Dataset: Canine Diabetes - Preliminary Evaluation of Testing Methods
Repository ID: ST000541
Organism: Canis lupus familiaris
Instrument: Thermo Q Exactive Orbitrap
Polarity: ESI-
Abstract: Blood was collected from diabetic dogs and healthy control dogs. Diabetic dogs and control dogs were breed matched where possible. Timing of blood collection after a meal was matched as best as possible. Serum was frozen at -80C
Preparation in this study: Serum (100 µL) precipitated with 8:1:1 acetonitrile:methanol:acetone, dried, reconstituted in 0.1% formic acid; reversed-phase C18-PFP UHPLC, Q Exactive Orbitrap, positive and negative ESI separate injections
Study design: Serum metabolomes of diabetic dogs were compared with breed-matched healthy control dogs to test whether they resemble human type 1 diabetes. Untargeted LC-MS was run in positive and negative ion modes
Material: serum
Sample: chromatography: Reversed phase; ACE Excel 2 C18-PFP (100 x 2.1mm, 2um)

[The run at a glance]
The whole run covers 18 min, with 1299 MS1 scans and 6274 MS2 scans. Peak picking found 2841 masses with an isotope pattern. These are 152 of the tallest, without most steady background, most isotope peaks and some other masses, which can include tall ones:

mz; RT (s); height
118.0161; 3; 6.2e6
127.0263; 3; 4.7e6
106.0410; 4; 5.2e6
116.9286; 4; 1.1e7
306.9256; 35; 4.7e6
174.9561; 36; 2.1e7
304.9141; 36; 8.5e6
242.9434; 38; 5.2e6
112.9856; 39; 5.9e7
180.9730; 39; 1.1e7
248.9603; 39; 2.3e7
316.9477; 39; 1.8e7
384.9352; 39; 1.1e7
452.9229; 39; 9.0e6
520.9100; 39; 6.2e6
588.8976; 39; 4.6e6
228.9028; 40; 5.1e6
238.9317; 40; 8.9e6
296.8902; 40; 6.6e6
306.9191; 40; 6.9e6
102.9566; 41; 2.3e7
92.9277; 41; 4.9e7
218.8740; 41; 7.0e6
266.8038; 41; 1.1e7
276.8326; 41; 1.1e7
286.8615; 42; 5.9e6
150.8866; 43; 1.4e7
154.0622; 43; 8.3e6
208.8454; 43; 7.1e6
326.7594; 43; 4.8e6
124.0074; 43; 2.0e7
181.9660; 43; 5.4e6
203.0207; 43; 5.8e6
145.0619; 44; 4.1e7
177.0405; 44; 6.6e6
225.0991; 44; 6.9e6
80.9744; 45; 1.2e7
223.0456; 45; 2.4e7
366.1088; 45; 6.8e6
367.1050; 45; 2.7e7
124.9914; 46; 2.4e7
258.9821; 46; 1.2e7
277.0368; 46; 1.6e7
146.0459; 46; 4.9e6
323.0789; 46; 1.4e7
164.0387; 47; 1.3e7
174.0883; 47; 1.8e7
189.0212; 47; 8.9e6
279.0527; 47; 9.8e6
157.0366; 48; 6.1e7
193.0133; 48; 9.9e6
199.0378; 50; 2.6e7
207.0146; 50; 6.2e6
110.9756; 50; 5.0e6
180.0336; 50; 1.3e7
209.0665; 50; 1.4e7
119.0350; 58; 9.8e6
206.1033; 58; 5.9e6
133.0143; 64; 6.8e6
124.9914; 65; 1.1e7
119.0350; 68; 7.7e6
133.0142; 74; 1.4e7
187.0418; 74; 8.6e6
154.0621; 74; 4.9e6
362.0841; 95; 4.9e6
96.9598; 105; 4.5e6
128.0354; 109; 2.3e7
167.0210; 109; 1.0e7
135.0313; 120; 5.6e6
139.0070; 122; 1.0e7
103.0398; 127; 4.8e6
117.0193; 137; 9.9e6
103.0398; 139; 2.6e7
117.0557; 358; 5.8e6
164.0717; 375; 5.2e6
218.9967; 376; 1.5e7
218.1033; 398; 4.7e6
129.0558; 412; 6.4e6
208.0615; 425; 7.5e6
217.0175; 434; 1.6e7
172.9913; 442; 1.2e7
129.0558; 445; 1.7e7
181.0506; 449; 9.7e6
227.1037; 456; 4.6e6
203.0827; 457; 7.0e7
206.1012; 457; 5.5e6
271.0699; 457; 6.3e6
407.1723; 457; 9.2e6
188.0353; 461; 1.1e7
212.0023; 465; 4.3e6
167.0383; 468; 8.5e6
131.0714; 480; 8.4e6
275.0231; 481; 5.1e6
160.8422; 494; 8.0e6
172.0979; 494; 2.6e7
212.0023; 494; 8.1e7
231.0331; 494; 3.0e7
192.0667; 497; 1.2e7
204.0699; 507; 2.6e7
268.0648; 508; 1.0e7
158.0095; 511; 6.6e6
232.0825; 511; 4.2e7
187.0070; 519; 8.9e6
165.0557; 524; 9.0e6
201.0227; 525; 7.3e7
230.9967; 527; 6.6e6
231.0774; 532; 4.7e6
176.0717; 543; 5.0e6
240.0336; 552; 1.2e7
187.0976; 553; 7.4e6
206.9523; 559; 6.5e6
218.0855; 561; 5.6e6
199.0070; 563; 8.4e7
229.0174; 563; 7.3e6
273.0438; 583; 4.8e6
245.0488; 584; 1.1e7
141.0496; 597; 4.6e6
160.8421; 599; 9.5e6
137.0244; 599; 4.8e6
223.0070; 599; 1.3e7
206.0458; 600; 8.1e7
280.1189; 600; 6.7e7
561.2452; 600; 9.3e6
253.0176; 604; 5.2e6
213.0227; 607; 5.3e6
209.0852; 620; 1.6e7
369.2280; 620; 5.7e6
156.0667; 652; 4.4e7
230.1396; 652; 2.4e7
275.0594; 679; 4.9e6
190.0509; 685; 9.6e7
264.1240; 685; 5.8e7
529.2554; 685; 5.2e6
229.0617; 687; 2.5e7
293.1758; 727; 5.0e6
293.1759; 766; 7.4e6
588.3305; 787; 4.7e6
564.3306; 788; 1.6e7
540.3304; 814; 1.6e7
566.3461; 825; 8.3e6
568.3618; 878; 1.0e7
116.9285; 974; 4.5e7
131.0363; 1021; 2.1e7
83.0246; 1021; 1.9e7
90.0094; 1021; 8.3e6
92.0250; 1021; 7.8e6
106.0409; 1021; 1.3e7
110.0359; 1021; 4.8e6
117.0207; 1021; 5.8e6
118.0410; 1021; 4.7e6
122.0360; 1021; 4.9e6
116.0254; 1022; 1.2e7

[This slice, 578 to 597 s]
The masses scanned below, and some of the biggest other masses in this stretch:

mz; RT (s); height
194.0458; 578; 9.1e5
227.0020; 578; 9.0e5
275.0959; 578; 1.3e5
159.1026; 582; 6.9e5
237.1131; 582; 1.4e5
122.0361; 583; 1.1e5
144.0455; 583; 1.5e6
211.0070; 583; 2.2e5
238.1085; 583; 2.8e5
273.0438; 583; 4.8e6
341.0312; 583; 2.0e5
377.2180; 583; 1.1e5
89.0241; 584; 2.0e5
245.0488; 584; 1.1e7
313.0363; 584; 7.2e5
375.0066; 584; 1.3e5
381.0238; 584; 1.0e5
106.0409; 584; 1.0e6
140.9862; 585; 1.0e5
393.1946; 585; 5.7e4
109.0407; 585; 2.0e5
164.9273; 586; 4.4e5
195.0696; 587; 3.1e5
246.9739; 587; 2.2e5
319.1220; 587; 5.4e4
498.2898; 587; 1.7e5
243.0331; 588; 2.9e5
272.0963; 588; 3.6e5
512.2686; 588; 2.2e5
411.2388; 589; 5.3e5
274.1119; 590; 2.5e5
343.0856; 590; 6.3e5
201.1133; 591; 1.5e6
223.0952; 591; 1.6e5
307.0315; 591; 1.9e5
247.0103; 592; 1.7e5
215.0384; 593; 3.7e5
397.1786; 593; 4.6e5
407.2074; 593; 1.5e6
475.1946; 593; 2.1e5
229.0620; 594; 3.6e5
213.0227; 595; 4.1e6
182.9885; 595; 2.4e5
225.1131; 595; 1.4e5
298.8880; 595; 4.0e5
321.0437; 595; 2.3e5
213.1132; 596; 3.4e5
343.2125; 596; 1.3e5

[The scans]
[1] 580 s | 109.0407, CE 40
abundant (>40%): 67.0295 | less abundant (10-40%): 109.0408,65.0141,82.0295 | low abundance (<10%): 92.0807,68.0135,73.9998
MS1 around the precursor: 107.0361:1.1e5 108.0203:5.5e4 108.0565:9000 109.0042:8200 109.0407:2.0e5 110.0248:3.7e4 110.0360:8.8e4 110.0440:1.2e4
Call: Likely formula C5H6N2O ([M-H]-, ion C5H5N2O-).
Structure candidates for C5H6N2O [M-H]-, most likely first: N-[(Z)-2-cyanoethenyl]acetamide, CC(=O)NC=CC#N: 0.43; N-(1-cyanoethenyl)acetamide, C=C(C#N)NC(C)=O: 0.08; other: 0.49
Peak assignments: 65.0141 C3HN2- loss of C2H4O; 67.0295 C3H3N2- loss of C2H2O; 68.0135 C3H2NO- loss of C2H3N; 82.0295 C4H4NO- loss of HCN; 109.0408 C5H5N2O- precursor

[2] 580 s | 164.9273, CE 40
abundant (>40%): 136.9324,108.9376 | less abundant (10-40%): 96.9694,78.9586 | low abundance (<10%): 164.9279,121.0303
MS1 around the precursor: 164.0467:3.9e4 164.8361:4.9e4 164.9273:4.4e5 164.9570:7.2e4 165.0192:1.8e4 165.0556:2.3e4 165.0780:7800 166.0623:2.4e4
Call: Reads as inorganic or metal-containing ion.

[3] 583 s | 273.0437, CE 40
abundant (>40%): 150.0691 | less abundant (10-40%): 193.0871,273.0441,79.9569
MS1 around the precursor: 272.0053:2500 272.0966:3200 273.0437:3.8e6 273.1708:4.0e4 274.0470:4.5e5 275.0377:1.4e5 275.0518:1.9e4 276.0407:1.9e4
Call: Ion formula C11H13O6S-; adduct and structure open.
Peak assignments: 150.0691 C9H10O2-•; 193.0871 C11H13O3- loss of SO3; 273.0441 C11H13O6S- precursor

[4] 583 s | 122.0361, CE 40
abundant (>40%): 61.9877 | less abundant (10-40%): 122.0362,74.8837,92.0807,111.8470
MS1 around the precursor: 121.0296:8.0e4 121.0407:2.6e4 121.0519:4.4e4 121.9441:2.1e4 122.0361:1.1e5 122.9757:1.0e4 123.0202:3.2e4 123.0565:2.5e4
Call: Ion formula probably C5H4N3O-. Some main peaks are unassigned, so the spectrum may be mixed.

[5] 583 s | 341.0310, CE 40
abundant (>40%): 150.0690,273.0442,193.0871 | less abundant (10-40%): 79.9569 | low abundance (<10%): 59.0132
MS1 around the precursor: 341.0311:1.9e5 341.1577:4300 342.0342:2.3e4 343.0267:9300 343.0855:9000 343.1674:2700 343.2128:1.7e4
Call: Ion formula probably C12H14NaO8S-. Another ion of the same compound would help confirm this.
Peak assignments: 150.0690 C9H10O2-•; 193.0871 C11H13O3-; 273.0442 C11H13O6S- loss of CHNaO2

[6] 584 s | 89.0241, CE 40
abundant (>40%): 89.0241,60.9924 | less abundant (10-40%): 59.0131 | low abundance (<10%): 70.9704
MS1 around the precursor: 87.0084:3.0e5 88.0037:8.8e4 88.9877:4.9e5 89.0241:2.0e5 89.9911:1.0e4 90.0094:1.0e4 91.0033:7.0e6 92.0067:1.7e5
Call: Ion formula probably C3H5O3-. The spectrum may be mixed.
Structure candidates for C3H6O3 [M-H]-, most likely first: Methoxyacetic acid, COCC(=O)O: 0.18; other: 0.82
Peak assignments: 59.0131 C2H3O2- loss of CH2O; 60.9924 CHO3- loss of C2H4; 89.0241 C3H5O3- precursor

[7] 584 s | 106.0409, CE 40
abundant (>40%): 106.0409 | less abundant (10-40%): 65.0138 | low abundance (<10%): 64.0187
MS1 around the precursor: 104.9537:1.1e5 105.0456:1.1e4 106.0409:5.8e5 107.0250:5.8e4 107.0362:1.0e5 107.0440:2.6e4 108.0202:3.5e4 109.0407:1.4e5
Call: Likely formula C5H5N3 ([M-H]-, ion C5H4N3-).
Structure candidates for C5H5N3 [M-H]-, most likely first: 2-(1-aminoethylidene)propanedinitrile, CC(N)=C(C#N)C#N: 0.06; CC(CC#N)=NC#N (in silico): 0.05; other: 0.89
Peak assignments: 64.0187 C4H2N- loss of CH2N2; 65.0138 C3HN2- loss of C2H3N; 106.0409 C5H4N3- precursor

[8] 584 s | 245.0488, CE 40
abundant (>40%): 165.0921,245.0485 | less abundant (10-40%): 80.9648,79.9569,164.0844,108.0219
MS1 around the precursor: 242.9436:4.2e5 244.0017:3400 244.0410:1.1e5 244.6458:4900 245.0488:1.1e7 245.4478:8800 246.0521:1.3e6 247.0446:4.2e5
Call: Ion formula C10H13O5S-; adduct and structure open. Class: Organic sulfuric acids and derivatives.
Peak assignments: 80.9648 HO3S-; 108.0219 C6H4O2-•; 164.0844 C10H12O2-•; 165.0921 C10H13O2- loss of SO3; 245.0485 C10H13O5S- precursor

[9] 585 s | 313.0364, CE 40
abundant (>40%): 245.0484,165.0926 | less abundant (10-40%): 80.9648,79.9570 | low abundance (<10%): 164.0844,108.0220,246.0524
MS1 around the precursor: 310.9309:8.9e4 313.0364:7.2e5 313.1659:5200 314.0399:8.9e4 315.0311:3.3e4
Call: Likely formula C10H14O5S ([M-H+HCOONa]-, ion C11H14NaO7S-). Class: Organic sulfuric acids and derivatives. Another ion of the same compound would help confirm this.
Peak assignments: 80.9648 HO3S-; 165.0926 C10H13O2-; 245.0484 C10H13O5S- loss of CHNaO2

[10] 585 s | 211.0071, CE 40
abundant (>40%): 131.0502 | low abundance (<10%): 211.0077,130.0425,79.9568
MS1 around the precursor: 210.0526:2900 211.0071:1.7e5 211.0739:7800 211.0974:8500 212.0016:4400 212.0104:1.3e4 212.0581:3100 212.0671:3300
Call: Likely formula C9H8O4S ([M-H]-, ion C9H7O4S-).
Structure candidates for C9H8O4S [M-H]-, most likely first: 2H-chromene-7-sulfonic acid, O=S(=O)(O)c1ccc2c(c1)OCC=C2: 0.04; 2-hydroperoxy-2-oxoisothiochromen-6-ol, O=S1(OO)=Cc2ccc(O)cc2C=C1: 0.04; O=S(=O)(O)Oc1ccc2c(c1)C=CC2 (in silico): 0.03; other: 0.89
Peak assignments: 131.0502 C9H7O- loss of SO3; 211.0077 C9H7O4S- precursor

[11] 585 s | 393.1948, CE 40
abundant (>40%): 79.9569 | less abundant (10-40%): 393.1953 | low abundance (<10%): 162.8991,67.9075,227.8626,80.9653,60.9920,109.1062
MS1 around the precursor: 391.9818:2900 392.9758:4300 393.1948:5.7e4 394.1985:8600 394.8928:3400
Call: Ion formula probably C18H33O7S-.
Structure candidates for C18H34O7S [M-H]-, most likely first: 1,4-diheptoxy-1,4-dioxobutane-2-sulfonic acid, CCCCCCCOC(=O)CC(C(=O)OCCCCCCC)S(=O)(=O)O: 0.34; 1-(2-ethylhexoxy)-4-hexoxy-1,4-dioxobutane-2-sulfonic acid, CCCCCCOC(=O)CC(C(=O)OCC(CC)CCCC)S(=O)(=O)O: 0.03; other: 0.63

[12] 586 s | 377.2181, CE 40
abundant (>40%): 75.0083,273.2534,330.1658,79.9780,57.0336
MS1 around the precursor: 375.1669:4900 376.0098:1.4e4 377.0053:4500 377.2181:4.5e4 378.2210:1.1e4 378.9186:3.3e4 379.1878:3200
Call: Ion formula probably C18H33O8-.

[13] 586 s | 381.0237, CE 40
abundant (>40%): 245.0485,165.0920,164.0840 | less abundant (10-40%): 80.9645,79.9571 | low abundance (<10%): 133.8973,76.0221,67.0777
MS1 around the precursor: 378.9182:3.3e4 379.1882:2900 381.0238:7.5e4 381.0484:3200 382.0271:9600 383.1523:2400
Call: Ranked ion formulas (unconfirmed): C17H15Cl2N2O2S- 0.31.

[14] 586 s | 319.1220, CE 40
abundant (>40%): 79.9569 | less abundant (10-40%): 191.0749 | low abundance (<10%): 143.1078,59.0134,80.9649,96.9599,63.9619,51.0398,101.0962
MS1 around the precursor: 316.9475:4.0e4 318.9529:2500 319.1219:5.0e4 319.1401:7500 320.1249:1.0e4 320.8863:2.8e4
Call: Ion formula probably C14H23O6S-.
Peak assignments: 59.0134 C2H3O2-; 80.9649 HO3S-; 96.9599 HO4S-; 143.1078 C8H15O2-; 191.0749 C8H15O3S-

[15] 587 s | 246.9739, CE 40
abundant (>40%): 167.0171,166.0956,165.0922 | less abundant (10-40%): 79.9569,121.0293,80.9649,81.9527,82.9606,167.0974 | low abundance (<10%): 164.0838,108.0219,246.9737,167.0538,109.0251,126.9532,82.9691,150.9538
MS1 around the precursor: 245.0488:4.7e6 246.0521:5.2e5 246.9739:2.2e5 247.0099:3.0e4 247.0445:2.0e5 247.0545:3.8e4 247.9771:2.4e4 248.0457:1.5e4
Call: Losses from the precursor: SO3 to 167.0171. The spectrum may be mixed.

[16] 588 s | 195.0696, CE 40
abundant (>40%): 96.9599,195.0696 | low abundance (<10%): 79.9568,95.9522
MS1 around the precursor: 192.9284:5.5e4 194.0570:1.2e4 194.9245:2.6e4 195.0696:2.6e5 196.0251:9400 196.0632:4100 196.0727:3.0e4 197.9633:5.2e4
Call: Likely formula C7H16O4S ([M-H]-, ion C7H15O4S-).
Structure candidates for C7H16O4S [M-H]-, most likely first: heptyl hydrogen sulfate, CCCCCCCOS(=O)(=O)O: 0.06; [(2S)-5-methylhexan-2-yl] hydrogen sulfate, CC(C)CCC(C)OS(=O)(=O)O: 0.05; other: 0.89
Peak assignments: 96.9599 HO4S- loss of C7H14; 195.0696 C7H15O4S- precursor

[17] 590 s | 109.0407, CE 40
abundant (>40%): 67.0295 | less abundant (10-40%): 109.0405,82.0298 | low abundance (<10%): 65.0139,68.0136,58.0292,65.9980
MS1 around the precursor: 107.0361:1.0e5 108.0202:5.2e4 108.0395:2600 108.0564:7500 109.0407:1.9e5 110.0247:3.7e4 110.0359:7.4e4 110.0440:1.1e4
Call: Likely formula C5H6N2O ([M-H]-, ion C5H5N2O-).
Structure candidates for C5H6N2O [M-H]-, most likely first: N-[(Z)-2-cyanoethenyl]acetamide, CC(=O)NC=CC#N: 0.30; N-(1-cyanoethenyl)acetamide, C=C(C#N)NC(C)=O: 0.12; 1-Acetylimidazole, CC(=O)n1ccnc1: 0.04; other: 0.54
Peak assignments: 65.0139 C3HN2- loss of C2H4O; 65.9980 C3NO- loss of C2H5N; 67.0295 C3H3N2- loss of C2H2O; 68.0136 C3H2NO- loss of C2H3N; 82.0298 C4H4NO- loss of HCN; 109.0405 C5H5N2O- precursor

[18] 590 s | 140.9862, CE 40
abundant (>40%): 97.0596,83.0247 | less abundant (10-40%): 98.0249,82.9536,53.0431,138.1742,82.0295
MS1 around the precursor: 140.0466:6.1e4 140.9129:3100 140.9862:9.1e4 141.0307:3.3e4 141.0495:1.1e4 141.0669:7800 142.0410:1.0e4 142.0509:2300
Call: Unknown.

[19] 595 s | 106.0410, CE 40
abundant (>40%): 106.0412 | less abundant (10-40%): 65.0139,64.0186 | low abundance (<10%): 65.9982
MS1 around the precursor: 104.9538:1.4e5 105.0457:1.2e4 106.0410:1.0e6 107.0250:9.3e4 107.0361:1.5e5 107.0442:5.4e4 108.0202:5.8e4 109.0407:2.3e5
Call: Likely formula C5H5N3 ([M-H]-, ion C5H4N3-).
Peak assignments: 64.0186 C4H2N- loss of CH2N2; 65.0139 C3HN2- loss of C2H3N; 106.0412 C5H4N3- precursor

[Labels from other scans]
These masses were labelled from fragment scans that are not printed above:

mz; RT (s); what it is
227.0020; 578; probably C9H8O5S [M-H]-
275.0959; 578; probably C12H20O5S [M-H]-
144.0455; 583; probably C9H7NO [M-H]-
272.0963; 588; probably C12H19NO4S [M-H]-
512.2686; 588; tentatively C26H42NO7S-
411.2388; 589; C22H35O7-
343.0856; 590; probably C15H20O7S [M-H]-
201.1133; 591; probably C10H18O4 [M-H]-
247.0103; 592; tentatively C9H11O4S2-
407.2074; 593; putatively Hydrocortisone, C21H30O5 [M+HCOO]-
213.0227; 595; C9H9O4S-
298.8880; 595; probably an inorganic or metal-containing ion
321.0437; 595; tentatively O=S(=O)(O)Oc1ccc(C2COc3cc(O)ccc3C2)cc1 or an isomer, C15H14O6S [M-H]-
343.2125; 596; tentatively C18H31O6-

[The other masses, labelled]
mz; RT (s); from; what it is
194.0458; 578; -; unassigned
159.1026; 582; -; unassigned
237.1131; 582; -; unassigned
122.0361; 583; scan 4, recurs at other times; tentatively C5H4N3O- (the spectrum may be mixed) (perhaps background, or a peak's tail)
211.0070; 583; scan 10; probably C9H8O4S [M-H]-
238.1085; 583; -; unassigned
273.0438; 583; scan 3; C11H13O6S-
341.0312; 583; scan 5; tentatively C12H14NaO8S-
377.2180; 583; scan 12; tentatively C18H33O8-
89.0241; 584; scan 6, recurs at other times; tentatively C3H5O3- (the spectrum may be mixed) (perhaps background, or a peak's tail)
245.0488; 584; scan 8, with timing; probably [M-H]- of the molecule that gives 313.0363 (C10H14O5S)
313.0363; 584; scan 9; probably C10H14O5S [M-H+HCOONa]-
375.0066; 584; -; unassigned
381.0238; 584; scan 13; unassigned
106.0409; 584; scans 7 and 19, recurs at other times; probably C5H5N3 [M-H]- (perhaps background, or a peak's tail)
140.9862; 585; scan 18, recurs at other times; unassigned (perhaps background, or a peak's tail)
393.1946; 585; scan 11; tentatively C18H33O7S-
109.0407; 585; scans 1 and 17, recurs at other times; probably C5H6N2O [M-H]- (perhaps background, or a peak's tail)
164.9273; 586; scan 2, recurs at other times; probably an inorganic or metal-containing ion (perhaps background, or a peak's tail)
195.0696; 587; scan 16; probably C7H16O4S [M-H]-
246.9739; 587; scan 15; unassigned
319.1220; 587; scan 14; tentatively C14H23O6S-
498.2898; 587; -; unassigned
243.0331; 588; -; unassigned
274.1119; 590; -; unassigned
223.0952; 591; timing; probably [M+Na-2H]- of the molecule that gives 201.1133 (C10H18O4)
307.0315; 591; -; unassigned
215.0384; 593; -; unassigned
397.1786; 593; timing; probably [M+Cl]- of the molecule that gives 407.2074 (putatively Hydrocortisone)
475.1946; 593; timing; probably [M+HCOO+HCOONa]- of the molecule that gives 407.2074 (putatively Hydrocortisone)
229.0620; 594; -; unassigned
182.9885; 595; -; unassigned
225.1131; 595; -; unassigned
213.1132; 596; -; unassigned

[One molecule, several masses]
- At 584 s, 2 masses probably come from one molecule, C10H14O5S: 313.0363 [M-H+HCOONa]- and 245.0488 [M-H]-.
- At 591 s, 2 masses probably come from one molecule, C10H18O4: 201.1133 [M-H]- and 223.0952 [M+Na-2H]-.
- At 593 s, 3 masses probably come from one molecule, putatively Hydrocortisone (C21H30O5): 407.2074 [M+HCOO]-, 397.1786 [M+Cl]- and 475.1946 [M+HCOO+HCOONa]-.